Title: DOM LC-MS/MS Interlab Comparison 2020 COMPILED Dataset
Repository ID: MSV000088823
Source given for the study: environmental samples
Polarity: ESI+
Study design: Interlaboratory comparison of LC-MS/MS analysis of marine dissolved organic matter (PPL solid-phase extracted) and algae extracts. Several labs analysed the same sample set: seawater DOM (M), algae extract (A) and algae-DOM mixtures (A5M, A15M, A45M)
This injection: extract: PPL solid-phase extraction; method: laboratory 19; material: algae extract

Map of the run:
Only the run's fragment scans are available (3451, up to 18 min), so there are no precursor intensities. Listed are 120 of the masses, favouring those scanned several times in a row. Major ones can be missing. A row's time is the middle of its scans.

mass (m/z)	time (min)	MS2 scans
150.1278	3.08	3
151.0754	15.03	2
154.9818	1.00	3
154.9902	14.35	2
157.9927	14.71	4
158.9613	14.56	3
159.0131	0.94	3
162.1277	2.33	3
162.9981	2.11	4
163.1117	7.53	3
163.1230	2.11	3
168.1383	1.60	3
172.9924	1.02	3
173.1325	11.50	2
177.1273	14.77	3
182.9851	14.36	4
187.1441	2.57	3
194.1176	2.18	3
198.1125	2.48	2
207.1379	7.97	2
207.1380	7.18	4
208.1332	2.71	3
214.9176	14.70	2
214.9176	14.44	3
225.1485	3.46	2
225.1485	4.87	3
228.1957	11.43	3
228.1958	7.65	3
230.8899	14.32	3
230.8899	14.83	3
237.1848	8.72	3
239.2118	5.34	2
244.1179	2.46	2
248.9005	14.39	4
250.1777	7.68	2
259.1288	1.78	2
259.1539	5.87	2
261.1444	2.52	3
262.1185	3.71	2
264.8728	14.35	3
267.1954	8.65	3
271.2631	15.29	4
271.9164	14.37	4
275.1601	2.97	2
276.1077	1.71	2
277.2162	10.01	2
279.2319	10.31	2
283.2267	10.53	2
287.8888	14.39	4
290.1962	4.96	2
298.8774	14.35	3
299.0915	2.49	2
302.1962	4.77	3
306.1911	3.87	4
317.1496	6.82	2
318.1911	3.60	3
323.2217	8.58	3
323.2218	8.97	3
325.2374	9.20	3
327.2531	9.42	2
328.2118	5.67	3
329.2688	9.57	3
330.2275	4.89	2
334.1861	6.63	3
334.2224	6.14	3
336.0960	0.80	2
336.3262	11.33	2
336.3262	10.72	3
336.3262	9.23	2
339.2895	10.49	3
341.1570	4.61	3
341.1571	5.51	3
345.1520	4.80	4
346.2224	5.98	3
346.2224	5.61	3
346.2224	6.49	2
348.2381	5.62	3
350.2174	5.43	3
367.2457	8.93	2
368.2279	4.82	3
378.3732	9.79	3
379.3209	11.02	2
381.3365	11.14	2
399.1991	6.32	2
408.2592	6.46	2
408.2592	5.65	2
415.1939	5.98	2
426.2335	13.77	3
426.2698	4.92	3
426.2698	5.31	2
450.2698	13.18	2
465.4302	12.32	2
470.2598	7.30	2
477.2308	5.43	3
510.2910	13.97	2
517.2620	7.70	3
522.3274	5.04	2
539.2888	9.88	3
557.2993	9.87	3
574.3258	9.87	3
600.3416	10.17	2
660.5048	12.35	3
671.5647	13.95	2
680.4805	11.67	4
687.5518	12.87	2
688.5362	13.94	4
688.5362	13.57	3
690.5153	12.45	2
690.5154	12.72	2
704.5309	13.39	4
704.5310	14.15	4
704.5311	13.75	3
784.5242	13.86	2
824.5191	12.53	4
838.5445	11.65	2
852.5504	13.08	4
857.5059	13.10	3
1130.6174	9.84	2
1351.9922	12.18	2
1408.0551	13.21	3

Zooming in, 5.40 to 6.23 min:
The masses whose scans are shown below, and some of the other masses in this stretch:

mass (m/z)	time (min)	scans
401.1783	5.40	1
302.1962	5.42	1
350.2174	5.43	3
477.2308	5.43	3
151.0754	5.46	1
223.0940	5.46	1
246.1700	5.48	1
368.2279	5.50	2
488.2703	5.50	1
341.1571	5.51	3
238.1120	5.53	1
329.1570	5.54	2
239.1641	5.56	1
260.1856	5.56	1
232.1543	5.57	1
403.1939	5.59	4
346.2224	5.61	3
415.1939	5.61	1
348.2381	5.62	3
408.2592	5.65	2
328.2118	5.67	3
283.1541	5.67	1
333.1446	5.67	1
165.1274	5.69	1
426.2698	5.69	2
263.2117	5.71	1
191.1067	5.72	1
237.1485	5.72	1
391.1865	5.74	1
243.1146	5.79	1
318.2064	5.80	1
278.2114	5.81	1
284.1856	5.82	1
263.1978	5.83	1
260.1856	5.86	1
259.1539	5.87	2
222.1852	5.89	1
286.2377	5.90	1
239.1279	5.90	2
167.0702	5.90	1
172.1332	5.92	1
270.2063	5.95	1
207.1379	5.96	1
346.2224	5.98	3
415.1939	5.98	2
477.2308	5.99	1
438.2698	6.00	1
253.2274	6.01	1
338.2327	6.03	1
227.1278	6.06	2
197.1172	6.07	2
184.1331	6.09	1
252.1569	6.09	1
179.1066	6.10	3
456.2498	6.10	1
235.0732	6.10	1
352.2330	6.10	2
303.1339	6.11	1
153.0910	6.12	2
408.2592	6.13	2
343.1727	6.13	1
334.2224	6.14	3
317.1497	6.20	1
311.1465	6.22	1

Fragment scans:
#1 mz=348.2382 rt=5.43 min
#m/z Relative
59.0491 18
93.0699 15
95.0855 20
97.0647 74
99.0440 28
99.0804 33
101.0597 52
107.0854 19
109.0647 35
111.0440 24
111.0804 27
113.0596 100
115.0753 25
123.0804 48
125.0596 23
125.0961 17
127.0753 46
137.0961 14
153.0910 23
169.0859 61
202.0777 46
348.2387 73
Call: Ion formula probably C17H34NO6+. A better scan would help confirm this.
Assigned peaks: 348.2387: precursor; 169.0859: C9H13O3+; 153.0910: C9H13O2+; 127.0753: C7H11O2+; 125.0596: C7H9O2+; 115.0753: C6H11O2+; 113.0596: C6H9O2+; 111.0804: C7H11O+; 111.0440: C6H7O2+; 109.0647: C7H9O+; 107.0854: C8H11+; 101.0597: C5H9O2+; 99.0804: C6H11O+; 99.0440: C5H7O2+; 97.0647: C6H9O+; 95.0855: C7H11+; 93.0699: C7H9+; 59.0491: C3H7O+

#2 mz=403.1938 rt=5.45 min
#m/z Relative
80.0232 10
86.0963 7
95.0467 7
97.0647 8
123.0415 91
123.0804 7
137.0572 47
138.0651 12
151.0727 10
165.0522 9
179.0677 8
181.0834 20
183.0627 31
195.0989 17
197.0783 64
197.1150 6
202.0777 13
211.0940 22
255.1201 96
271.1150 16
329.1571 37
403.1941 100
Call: Ion formula probably C17H32NaO9+.
Assigned peaks: 403.1941: precursor; 329.1571: C14H26NaO7+ (C3H6O2 lost); 271.1150: C11H20NaO6+; 255.1201: C11H20NaO5+; 211.0940: C9H16NaO4+; 197.1150: C9H18NaO3+; 197.0783: C8H14NaO4+; 195.0989: C9H16NaO3+; 183.0627: C7H12NaO4+; 181.0834: C8H14NaO3+; 179.0677: C8H12NaO3+; 165.0522: C7H10NaO3+; 151.0727: C7H12NaO2+; 137.0572: C6H10NaO2+; 123.0415: C5H8NaO2+; 97.0647: C6H9O+; 95.0467: C4H8NaO+

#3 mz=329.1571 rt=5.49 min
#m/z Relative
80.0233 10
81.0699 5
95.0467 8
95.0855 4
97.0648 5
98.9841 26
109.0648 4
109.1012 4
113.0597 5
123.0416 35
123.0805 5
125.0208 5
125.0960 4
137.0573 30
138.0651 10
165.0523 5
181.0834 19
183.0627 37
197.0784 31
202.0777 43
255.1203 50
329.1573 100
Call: Ion C14H26NaO7+, likely [M+Na]+ of C14H26O7; structure open.
Assigned peaks: 329.1573: precursor; 255.1203: C11H20NaO5+ (C3H6O2 lost); 197.0784: C8H14NaO4+; 183.0627: C7H12NaO4+; 181.0834: C8H14NaO3+; 165.0523: C7H10NaO3+; 137.0573: C6H10NaO2+; 125.0208: C4H6NaO3+; 123.0416: C5H8NaO2+; 113.0597: C6H9O2+; 109.1012: C8H13+; 109.0648: C7H9O+; 97.0648: C6H9O+; 95.0855: C7H11+; 95.0467: C4H8NaO+; 81.0699: C6H9+

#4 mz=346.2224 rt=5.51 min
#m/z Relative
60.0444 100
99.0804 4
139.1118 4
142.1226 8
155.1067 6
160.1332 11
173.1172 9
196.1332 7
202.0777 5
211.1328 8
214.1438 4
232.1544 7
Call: Ion formula probably C17H32NO6+. Another ion of the same compound would help confirm this.
Assigned peaks: 232.1544: C11H22NO4+; 214.1438: C11H20NO3+; 211.1328: C12H19O3+; 196.1332: C11H18NO2+; 173.1172: C9H17O3+; 160.1332: C8H18NO2+; 155.1067: C9H15O2+; 142.1226: C8H16NO+; 99.0804: C6H11O+; 60.0444: C2H6NO+

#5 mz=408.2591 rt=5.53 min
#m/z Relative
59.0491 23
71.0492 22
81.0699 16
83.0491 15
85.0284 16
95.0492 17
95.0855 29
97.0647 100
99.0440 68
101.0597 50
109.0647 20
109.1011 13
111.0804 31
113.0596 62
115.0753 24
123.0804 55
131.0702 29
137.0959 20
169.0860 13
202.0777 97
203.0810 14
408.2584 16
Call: Ion C19H38NO8+, likely [M+NH4]+ of C19H34O8; structure open.
Assigned peaks: 408.2584: precursor; 169.0860: C9H13O3+; 131.0702: C6H11O3+; 115.0753: C6H11O2+; 113.0596: C6H9O2+; 111.0804: C7H11O+; 109.1011: C8H13+; 109.0647: C7H9O+; 101.0597: C5H9O2+; 99.0440: C5H7O2+; 97.0647: C6H9O+; 95.0855: C7H11+; 95.0492: C6H7O+; 85.0284: C4H5O2+; 83.0491: C5H7O+; 81.0699: C6H9+; 71.0492: C4H7O+; 59.0491: C3H7O+

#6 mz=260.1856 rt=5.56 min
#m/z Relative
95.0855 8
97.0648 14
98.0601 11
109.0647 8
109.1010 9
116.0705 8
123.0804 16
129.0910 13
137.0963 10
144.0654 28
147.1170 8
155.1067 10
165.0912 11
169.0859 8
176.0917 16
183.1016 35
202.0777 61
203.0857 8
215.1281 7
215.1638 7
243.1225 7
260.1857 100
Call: Ion formula probably C13H26NO4+.
Assigned peaks: 260.1857: precursor; 215.1638: C12H23O3+ (CH3NO lost); 215.1281: C11H19O4+ (C2H7N lost); 183.1016: C10H15O3+; 176.0917: C7H14NO4+ (C6H12 lost); 165.0912: C10H13O2+; 155.1067: C9H15O2+; 147.1170: C11H15+; 144.0654: C6H10NO3+; 129.0910: C7H13O2+; 116.0705: C5H10NO2+; 109.1010: C8H13+; 109.0647: C7H9O+; 98.0601: C5H8NO+; 97.0648: C6H9O+; 95.0855: C7H11+

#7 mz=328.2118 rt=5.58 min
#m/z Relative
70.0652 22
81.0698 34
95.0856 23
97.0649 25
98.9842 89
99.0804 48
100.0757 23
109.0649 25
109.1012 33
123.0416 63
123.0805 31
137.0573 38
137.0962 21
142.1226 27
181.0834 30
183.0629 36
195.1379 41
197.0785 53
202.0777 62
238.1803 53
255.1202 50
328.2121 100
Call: Ion formula probably C17H30NO5+. A better scan would help confirm this.
Assigned peaks: 328.2121: precursor; 238.1803: C14H24NO2+ (C3H6O3 lost); 195.1379: C12H19O2+; 142.1226: C8H16NO+; 109.1012: C8H13+; 109.0649: C7H9O+; 100.0757: C5H10NO+; 99.0804: C6H11O+; 97.0649: C6H9O+; 95.0856: C7H11+; 81.0698: C6H9+; 70.0652: C4H8N+

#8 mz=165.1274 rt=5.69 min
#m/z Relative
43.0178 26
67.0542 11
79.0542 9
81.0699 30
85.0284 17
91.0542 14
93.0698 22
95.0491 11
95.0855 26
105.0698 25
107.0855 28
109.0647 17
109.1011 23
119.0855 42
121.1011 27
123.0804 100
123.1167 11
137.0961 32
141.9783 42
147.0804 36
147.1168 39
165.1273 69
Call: Ion C11H17O+, likely [M+H]+ of C11H16O; structure open. Class: Organooxygen compounds.
Assigned peaks: 165.1273: precursor; 147.1168: C11H15+ (H2O lost); 119.0855: C9H11+ (C2H6O lost); 109.1011: C8H13+ (C3H4O lost); 109.0647: C7H9O+ (C4H8 lost); 107.0855: C8H11+ (C3H6O lost); 105.0698: C8H9+ (C3H8O lost); 95.0855: C7H11+ (C4H6O lost); 95.0491: C6H7O+ (C5H10 lost); 93.0698: C7H9+ (C4H8O lost); 91.0542: C7H7+ (C4H10O lost); 81.0699: C6H9+ (C5H8O lost); 79.0542: C6H7+ (C5H10O lost); 67.0542: C5H7+ (C6H10O lost); 43.0178: C2H3O+
Ranked candidates for C11H16O [M+H]+: bicyclo[5.3.1]undec-7-en-2-one, O=C1CCCCC2=CCCC1C2, p=0.10; not listed, p=0.90

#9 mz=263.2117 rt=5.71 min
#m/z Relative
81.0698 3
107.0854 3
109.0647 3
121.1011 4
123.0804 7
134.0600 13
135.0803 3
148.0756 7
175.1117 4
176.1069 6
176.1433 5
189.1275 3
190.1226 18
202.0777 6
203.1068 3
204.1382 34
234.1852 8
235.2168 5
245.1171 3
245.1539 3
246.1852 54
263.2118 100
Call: Composition C16H27N2O+; not identified further.
Assigned peaks: 263.2118: precursor; 246.1852: C16H24NO+ (NH3 lost); 235.2168: C15H27N2+ (CO lost); 234.1852: C15H24NO+ (CH3N lost); 204.1382: C13H18NO+ (C3H9N lost); 190.1226: C12H16NO+ (C4H11N lost); 189.1275: C13H17O+ (C3H10N2 lost); 176.1433: C12H18N+ (C4H9NO lost); 176.1069: C11H14NO+ (C5H13N lost); 175.1117: C12H15O+ (C4H12N2 lost); 148.0756: C9H10NO+; 135.0803: C9H11O+; 134.0600: C8H8NO+; 109.0647: C7H9O+; 107.0854: C8H11+; 81.0698: C6H9+

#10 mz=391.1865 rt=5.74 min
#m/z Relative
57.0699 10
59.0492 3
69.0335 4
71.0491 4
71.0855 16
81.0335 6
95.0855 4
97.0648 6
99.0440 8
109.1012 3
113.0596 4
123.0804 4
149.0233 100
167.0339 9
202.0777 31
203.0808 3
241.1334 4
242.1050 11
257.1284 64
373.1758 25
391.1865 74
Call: Ion C20H27N2O6+, likely [M+H]+ of C20H26N2O6; structure open.
Assigned peaks: 391.1865: precursor; 373.1758: C20H25N2O5+ (H2O lost); 257.1284: C15H17N2O2+; 242.1050: C14H14N2O2+•; 241.1334: C15H17N2O+; 167.0339: C8H7O4+; 149.0233: C8H5O3+; 99.0440: C5H7O2+; 97.0648: C6H9O+; 95.0855: C7H11+; 81.0335: C5H5O+; 71.0855: C5H11+; 71.0491: C4H7O+; 57.0699: C4H9+

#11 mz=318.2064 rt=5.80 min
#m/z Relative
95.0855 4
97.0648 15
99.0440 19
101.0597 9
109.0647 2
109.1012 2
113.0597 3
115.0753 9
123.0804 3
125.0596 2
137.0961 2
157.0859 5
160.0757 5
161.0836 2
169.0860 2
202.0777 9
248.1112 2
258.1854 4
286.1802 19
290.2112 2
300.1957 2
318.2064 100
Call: Composition C19H28NO3+; not identified further.
Assigned peaks: 318.2064: precursor; 300.1957: C19H26NO2+ (H2O lost); 290.2112: C18H28NO2+ (CO lost); 286.1802: C18H24NO2+ (CH4O lost); 258.1854: C17H24NO+ (C2H4O2 lost); 169.0860: C9H13O3+; 160.0757: C10H10NO+; 157.0859: C8H13O3+; 125.0596: C7H9O2+; 115.0753: C6H11O2+; 113.0597: C6H9O2+; 109.1012: C8H13+; 109.0647: C7H9O+; 101.0597: C5H9O2+; 99.0440: C5H7O2+; 97.0648: C6H9O+; 95.0855: C7H11+

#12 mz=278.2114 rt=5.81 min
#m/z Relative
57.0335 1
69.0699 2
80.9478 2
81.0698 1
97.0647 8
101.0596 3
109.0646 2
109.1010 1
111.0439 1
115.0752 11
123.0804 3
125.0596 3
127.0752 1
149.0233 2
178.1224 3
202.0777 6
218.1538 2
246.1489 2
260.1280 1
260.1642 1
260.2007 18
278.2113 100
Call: Ion C17H28NO2+, likely [M+H]+ of C17H27NO2; structure open.
Assigned peaks: 278.2113: precursor; 260.2007: C17H26NO+ (H2O lost); 218.1538: C14H20NO+ (C3H8O lost); 178.1224: C11H16NO+; 127.0752: C7H11O2+; 125.0596: C7H9O2+; 115.0752: C6H11O2+; 111.0439: C6H7O2+; 109.1010: C8H13+; 109.0646: C7H9O+; 101.0596: C5H9O2+; 97.0647: C6H9O+; 81.0698: C6H9+; 69.0699: C5H9+; 57.0335: C3H5O+

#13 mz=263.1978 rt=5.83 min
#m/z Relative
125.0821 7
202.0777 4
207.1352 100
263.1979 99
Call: Ion C13H23N6+, likely [M+H]+ of C13H22N6; structure open. Class: Triazines.
Assigned peaks: 263.1979: precursor; 207.1352: C9H15N6+ (C4H8 lost); 125.0821: C5H9N4+
Ranked candidates for C13H22N6 [M+H]+: CC(C)(C)Nc1nc(NC2CC2)nc(NC2CC2)n1 (in silico), p=0.16; C=CCNc1nc(NCC=C)nc(NC(C)(C)C)n1 (in silico), p=0.03; not listed, p=0.81

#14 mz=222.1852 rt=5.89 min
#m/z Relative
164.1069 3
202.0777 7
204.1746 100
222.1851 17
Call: Ion C14H24NO+, likely [M+H]+ of C14H23NO; structure open.
Assigned peaks: 222.1851: precursor; 204.1746: C14H22N+ (H2O lost)

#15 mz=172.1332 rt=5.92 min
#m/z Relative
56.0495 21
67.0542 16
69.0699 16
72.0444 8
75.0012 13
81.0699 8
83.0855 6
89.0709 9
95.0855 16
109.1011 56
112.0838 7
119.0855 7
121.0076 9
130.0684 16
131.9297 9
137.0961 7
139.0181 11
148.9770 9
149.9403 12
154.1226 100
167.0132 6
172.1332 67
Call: Ion C9H18NO2+, likely [M+H]+ of C9H17NO2; structure open.
Assigned peaks: 172.1332: precursor; 154.1226: C9H16NO+ (H2O lost); 119.0855: C9H11+ (2 H2O + NH3 lost); 109.1011: C8H13+ (CH5NO2 lost); 95.0855: C7H11+ (C2H7NO2 lost); 83.0855: C6H11+ (C3H7NO2 lost); 81.0699: C6H9+ (C3H9NO2 lost); 72.0444: C3H6NO+; 69.0699: C5H9+; 67.0542: C5H7+; 56.0495: C3H6N+

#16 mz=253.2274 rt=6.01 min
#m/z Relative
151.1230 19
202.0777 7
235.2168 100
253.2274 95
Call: Ion C15H29N2O+, likely [M+H]+ of C15H28N2O; structure open.
Assigned peaks: 253.2274: precursor; 235.2168: C15H27N2+ (H2O lost); 151.1230: C9H15N2+

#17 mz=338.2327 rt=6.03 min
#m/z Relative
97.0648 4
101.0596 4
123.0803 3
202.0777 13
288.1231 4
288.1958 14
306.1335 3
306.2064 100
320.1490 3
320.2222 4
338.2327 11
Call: Ion C19H32NO4+, likely [M+H]+ of C19H31NO4; structure open.
Assigned peaks: 338.2327: precursor; 306.2064: C18H28NO3+ (CH4O lost); 288.1958: C18H26NO2+; 97.0648: C6H9O+

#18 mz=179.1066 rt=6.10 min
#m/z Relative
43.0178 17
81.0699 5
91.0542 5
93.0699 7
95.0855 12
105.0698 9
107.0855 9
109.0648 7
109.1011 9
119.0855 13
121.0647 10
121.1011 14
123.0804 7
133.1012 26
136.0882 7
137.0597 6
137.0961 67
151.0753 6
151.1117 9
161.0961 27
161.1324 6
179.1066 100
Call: Composition C11H15O2+; not identified further. Class: Organooxygen compounds.
Assigned peaks: 179.1066: precursor; 161.0961: C11H13O+ (H2O lost); 151.1117: C10H15O+ (CO lost); 151.0753: C9H11O2+ (C2H4 lost); 137.0597: C8H9O2+ (C3H6 lost); 133.1012: C10H13+ (CH2O2 lost); 121.0647: C8H9O+ (C3H6O lost); 119.0855: C9H11+ (C2H4O2 lost); 109.1011: C8H13+ (C3H2O2 lost); 109.0648: C7H9O+ (C4H6O lost); 107.0855: C8H11+ (C3H4O2 lost); 105.0698: C8H9+ (C3H6O2 lost); 95.0855: C7H11+ (C4H4O2 lost); 93.0699: C7H9+ (C4H6O2 lost); 91.0542: C7H7+ (C4H8O2 lost); 81.0699: C6H9+ (C5H6O2 lost); 43.0178: C2H3O+

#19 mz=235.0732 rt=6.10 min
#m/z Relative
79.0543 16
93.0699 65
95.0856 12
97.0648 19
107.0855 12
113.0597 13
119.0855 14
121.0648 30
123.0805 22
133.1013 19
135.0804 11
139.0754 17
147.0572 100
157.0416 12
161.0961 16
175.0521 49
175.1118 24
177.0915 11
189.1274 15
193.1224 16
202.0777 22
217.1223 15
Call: Composition C11H16KO3+; not identified further. Another ion of the same compound would help confirm this.
Assigned peaks: 177.0915: C11H13O2+; 175.0521: C9H12KO+ (C2H4O2 lost); 161.0961: C11H13O+; 157.0416: C9H10K+ (C2H6O3 lost); 147.0572: C8H12K+ (C3H4O3 lost); 139.0754: C8H11O2+ (C3H5KO lost); 135.0804: C9H11O+ (C2H5KO2 lost); 133.1013: C10H13+; 121.0648: C8H9O+; 119.0855: C9H11+; 113.0597: C6H9O2+; 107.0855: C8H11+; 97.0648: C6H9O+; 95.0856: C7H11+; 93.0699: C7H9+; 79.0543: C6H7+

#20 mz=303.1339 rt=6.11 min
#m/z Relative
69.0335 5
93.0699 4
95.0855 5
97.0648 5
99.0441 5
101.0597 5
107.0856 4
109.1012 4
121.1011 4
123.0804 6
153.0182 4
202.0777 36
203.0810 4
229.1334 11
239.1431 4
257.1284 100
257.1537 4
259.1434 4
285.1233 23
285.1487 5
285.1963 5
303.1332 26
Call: Composition C16H19N2O4+; not identified further.
Assigned peaks: 303.1332: precursor; 285.1233: C16H17N2O3+ (H2O lost); 257.1284: C15H17N2O2+ (CH2O2 lost); 229.1334: C14H17N2O+ (C2H2O3 lost); 153.0182: C7H5O4+; 101.0597: C5H9O2+; 99.0441: C5H7O2+; 97.0648: C6H9O+; 95.0855: C7H11+; 69.0335: C4H5O+

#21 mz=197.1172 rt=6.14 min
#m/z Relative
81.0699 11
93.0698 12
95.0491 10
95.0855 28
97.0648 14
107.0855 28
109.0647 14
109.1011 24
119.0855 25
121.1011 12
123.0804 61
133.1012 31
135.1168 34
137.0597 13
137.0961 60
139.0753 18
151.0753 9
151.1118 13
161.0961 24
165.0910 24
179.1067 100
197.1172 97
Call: Composition C11H17O3+; not identified further.
Assigned peaks: 197.1172: precursor; 179.1067: C11H15O2+ (H2O lost); 165.0910: C10H13O2+ (CH4O lost); 161.0961: C11H13O+ (2 H2O lost); 151.1118: C10H15O+ (CH2O2 lost); 151.0753: C9H11O2+ (C2H6O lost); 139.0753: C8H11O2+ (C3H6O lost); 137.0597: C8H9O2+ (C3H8O lost); 135.1168: C10H15+ (CH2O3 lost); 133.1012: C10H13+ (CH2O2 + H2O lost); 119.0855: C9H11+ (C2H6O3 lost); 109.1011: C8H13+ (C3H4O3 lost); 109.0647: C7H9O+ (C4H8O2 lost); 107.0855: C8H11+ (C3H6O3 lost); 97.0648: C6H9O+; 95.0855: C7H11+; 95.0491: C6H7O+; 93.0698: C7H9+; 81.0699: C6H9+

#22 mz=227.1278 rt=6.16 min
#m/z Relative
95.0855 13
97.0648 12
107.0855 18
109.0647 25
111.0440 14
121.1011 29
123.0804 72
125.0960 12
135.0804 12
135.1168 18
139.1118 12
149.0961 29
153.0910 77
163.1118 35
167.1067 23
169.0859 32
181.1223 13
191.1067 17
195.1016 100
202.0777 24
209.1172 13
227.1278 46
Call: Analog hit: Methyl jasmonate | CCC=CCC1C(=O)CCC1CC(=O)OC | [M+H]+ | delta +1.9793 | +O -CH2. 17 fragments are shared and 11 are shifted. Likely C12H18O4, observed as [M+H]+. The link is tentative.
Assigned peaks: 227.1278: precursor; 209.1172: C12H17O3+ (H2O lost); 195.1016: C11H15O3+ (CH4O lost); 191.1067: C12H15O2+ (2 H2O lost); 169.0859: C9H13O3+ (C3H6O lost); 167.1067: C10H15O2+ (C2H4O2 lost); 163.1118: C11H15O+ (CH2O2 + H2O lost); 153.0910: C9H13O2+ (C3H6O2 lost); 149.0961: C10H13O+ (C2H6O3 lost); 135.0804: C9H11O+ (C3H8O3 lost); 111.0440: C6H7O2+; 109.0647: C7H9O+; 107.0855: C8H11+; 97.0648: C6H9O+; 95.0855: C7H11+

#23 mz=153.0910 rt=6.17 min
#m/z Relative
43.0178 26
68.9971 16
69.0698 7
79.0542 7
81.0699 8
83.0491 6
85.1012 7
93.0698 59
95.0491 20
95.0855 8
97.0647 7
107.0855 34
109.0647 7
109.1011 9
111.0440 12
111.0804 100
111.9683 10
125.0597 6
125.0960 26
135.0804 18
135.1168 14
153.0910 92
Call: Composition C9H13O2+; not identified further.
Assigned peaks: 153.0910: precursor; 135.0804: C9H11O+ (H2O lost); 125.0597: C7H9O2+ (C2H4 lost); 111.0804: C7H11O+ (C2H2O lost); 111.0440: C6H7O2+ (C3H6 lost); 109.1011: C8H13+ (CO2 lost); 109.0647: C7H9O+ (C2H4O lost); 107.0855: C8H11+ (CH2O2 lost); 97.0647: C6H9O+ (C3H4O lost); 95.0855: C7H11+ (C2H2O2 lost); 95.0491: C6H7O+ (C3H6O lost); 93.0698: C7H9+ (C2H4O2 lost); 83.0491: C5H7O+ (C4H6O lost); 81.0699: C6H9+ (C3H4O2 lost); 79.0542: C6H7+ (C3H6O2 lost); 69.0698: C5H9+ (C4H4O2 lost); 68.9971: C3HO2+ (C6H12 lost); 43.0178: C2H3O+

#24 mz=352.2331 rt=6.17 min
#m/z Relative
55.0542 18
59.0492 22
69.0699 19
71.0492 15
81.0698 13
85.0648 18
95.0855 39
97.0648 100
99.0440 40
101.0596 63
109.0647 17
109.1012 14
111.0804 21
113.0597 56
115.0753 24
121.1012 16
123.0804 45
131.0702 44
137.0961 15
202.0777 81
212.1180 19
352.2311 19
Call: Ion C16H34NO7+, likely [M+NH4]+ of C16H30O7; structure open. Class: Organooxygen compounds.
Assigned peaks: 352.2311: precursor; 131.0702: C6H11O3+; 115.0753: C6H11O2+; 113.0597: C6H9O2+; 111.0804: C7H11O+; 109.1012: C8H13+; 109.0647: C7H9O+; 101.0596: C5H9O2+; 99.0440: C5H7O2+; 97.0648: C6H9O+; 95.0855: C7H11+; 85.0648: C5H9O+; 81.0698: C6H9+; 71.0492: C4H7O+; 69.0699: C5H9+; 59.0492: C3H7O+; 55.0542: C4H7+

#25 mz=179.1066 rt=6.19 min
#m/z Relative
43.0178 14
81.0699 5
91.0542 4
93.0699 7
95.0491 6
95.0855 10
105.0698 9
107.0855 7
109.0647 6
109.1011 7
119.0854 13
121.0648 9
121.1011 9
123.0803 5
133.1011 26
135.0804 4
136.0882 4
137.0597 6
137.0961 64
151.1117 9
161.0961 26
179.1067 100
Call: Composition C11H15O2+; not identified further. Class: Organooxygen compounds.
Assigned peaks: 179.1067: precursor; 161.0961: C11H13O+ (H2O lost); 151.1117: C10H15O+ (CO lost); 137.0597: C8H9O2+ (C3H6 lost); 135.0804: C9H11O+ (C2H4O lost); 133.1011: C10H13+ (CH2O2 lost); 121.0648: C8H9O+ (C3H6O lost); 119.0854: C9H11+ (C2H4O2 lost); 109.1011: C8H13+ (C3H2O2 lost); 109.0647: C7H9O+ (C4H6O lost); 107.0855: C8H11+ (C3H4O2 lost); 105.0698: C8H9+ (C3H6O2 lost); 95.0855: C7H11+ (C4H4O2 lost); 95.0491: C6H7O+ (C5H8O lost); 93.0699: C7H9+ (C4H6O2 lost); 91.0542: C7H7+ (C4H8O2 lost); 81.0699: C6H9+ (C5H6O2 lost); 43.0178: C2H3O+

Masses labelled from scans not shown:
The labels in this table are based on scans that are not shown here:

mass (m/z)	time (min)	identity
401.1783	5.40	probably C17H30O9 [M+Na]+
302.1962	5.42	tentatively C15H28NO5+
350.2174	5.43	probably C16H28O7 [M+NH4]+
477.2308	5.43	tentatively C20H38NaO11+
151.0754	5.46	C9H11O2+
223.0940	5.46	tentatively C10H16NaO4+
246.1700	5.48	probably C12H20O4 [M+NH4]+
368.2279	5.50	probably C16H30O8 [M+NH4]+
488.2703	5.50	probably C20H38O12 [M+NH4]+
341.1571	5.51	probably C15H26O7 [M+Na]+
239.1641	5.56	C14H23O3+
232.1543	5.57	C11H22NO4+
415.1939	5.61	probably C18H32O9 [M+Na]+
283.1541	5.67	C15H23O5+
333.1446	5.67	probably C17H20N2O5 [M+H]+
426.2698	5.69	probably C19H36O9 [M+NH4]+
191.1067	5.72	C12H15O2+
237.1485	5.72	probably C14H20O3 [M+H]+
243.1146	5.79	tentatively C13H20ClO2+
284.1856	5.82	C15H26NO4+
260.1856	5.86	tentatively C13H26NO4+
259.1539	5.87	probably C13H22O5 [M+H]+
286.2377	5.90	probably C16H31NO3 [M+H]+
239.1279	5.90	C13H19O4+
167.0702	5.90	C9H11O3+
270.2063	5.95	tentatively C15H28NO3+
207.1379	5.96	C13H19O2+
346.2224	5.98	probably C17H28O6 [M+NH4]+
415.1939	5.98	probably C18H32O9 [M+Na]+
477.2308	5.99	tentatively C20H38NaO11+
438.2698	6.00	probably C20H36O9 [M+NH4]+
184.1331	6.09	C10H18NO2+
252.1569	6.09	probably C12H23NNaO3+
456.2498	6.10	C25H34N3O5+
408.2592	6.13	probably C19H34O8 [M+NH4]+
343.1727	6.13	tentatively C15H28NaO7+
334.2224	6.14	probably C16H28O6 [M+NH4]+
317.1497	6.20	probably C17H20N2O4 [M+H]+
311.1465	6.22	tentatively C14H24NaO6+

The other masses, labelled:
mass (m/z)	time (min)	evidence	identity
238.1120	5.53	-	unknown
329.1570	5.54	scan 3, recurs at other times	probably C14H26O7 [M+Na]+ (perhaps background, or a peak's tail)
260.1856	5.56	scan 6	tentatively C13H26NO4+
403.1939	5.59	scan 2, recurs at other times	tentatively C17H32NaO9+ (perhaps background, or a peak's tail)
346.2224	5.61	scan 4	tentatively C17H32NO6+
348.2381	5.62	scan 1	tentatively C17H34NO6+
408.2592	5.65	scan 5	probably C19H34O8 [M+NH4]+
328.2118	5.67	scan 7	tentatively C17H30NO5+
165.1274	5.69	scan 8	probably C11H16O [M+H]+
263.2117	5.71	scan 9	C16H27N2O+
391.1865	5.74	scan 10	probably C20H26N2O6 [M+H]+
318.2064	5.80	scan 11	C19H28NO3+
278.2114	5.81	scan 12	probably C17H27NO2 [M+H]+
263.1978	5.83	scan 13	probably C13H22N6 [M+H]+
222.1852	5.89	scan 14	probably C14H23NO [M+H]+
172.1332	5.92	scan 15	probably C9H17NO2 [M+H]+
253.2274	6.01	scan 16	probably C15H28N2O [M+H]+
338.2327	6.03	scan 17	probably C19H31NO4 [M+H]+
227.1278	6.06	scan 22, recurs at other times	probably C12H18O4 [M+H]+ (perhaps background, or a peak's tail)
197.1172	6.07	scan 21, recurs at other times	C11H17O3+ (perhaps background, or a peak's tail)
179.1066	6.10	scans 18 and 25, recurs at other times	C11H15O2+ (perhaps background, or a peak's tail)
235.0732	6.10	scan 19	probably C11H16KO3+
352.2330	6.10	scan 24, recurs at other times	probably C16H30O7 [M+NH4]+ (perhaps background, or a peak's tail)
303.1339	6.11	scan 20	C16H19N2O4+
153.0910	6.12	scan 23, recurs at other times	C9H13O2+ (perhaps background, or a peak's tail)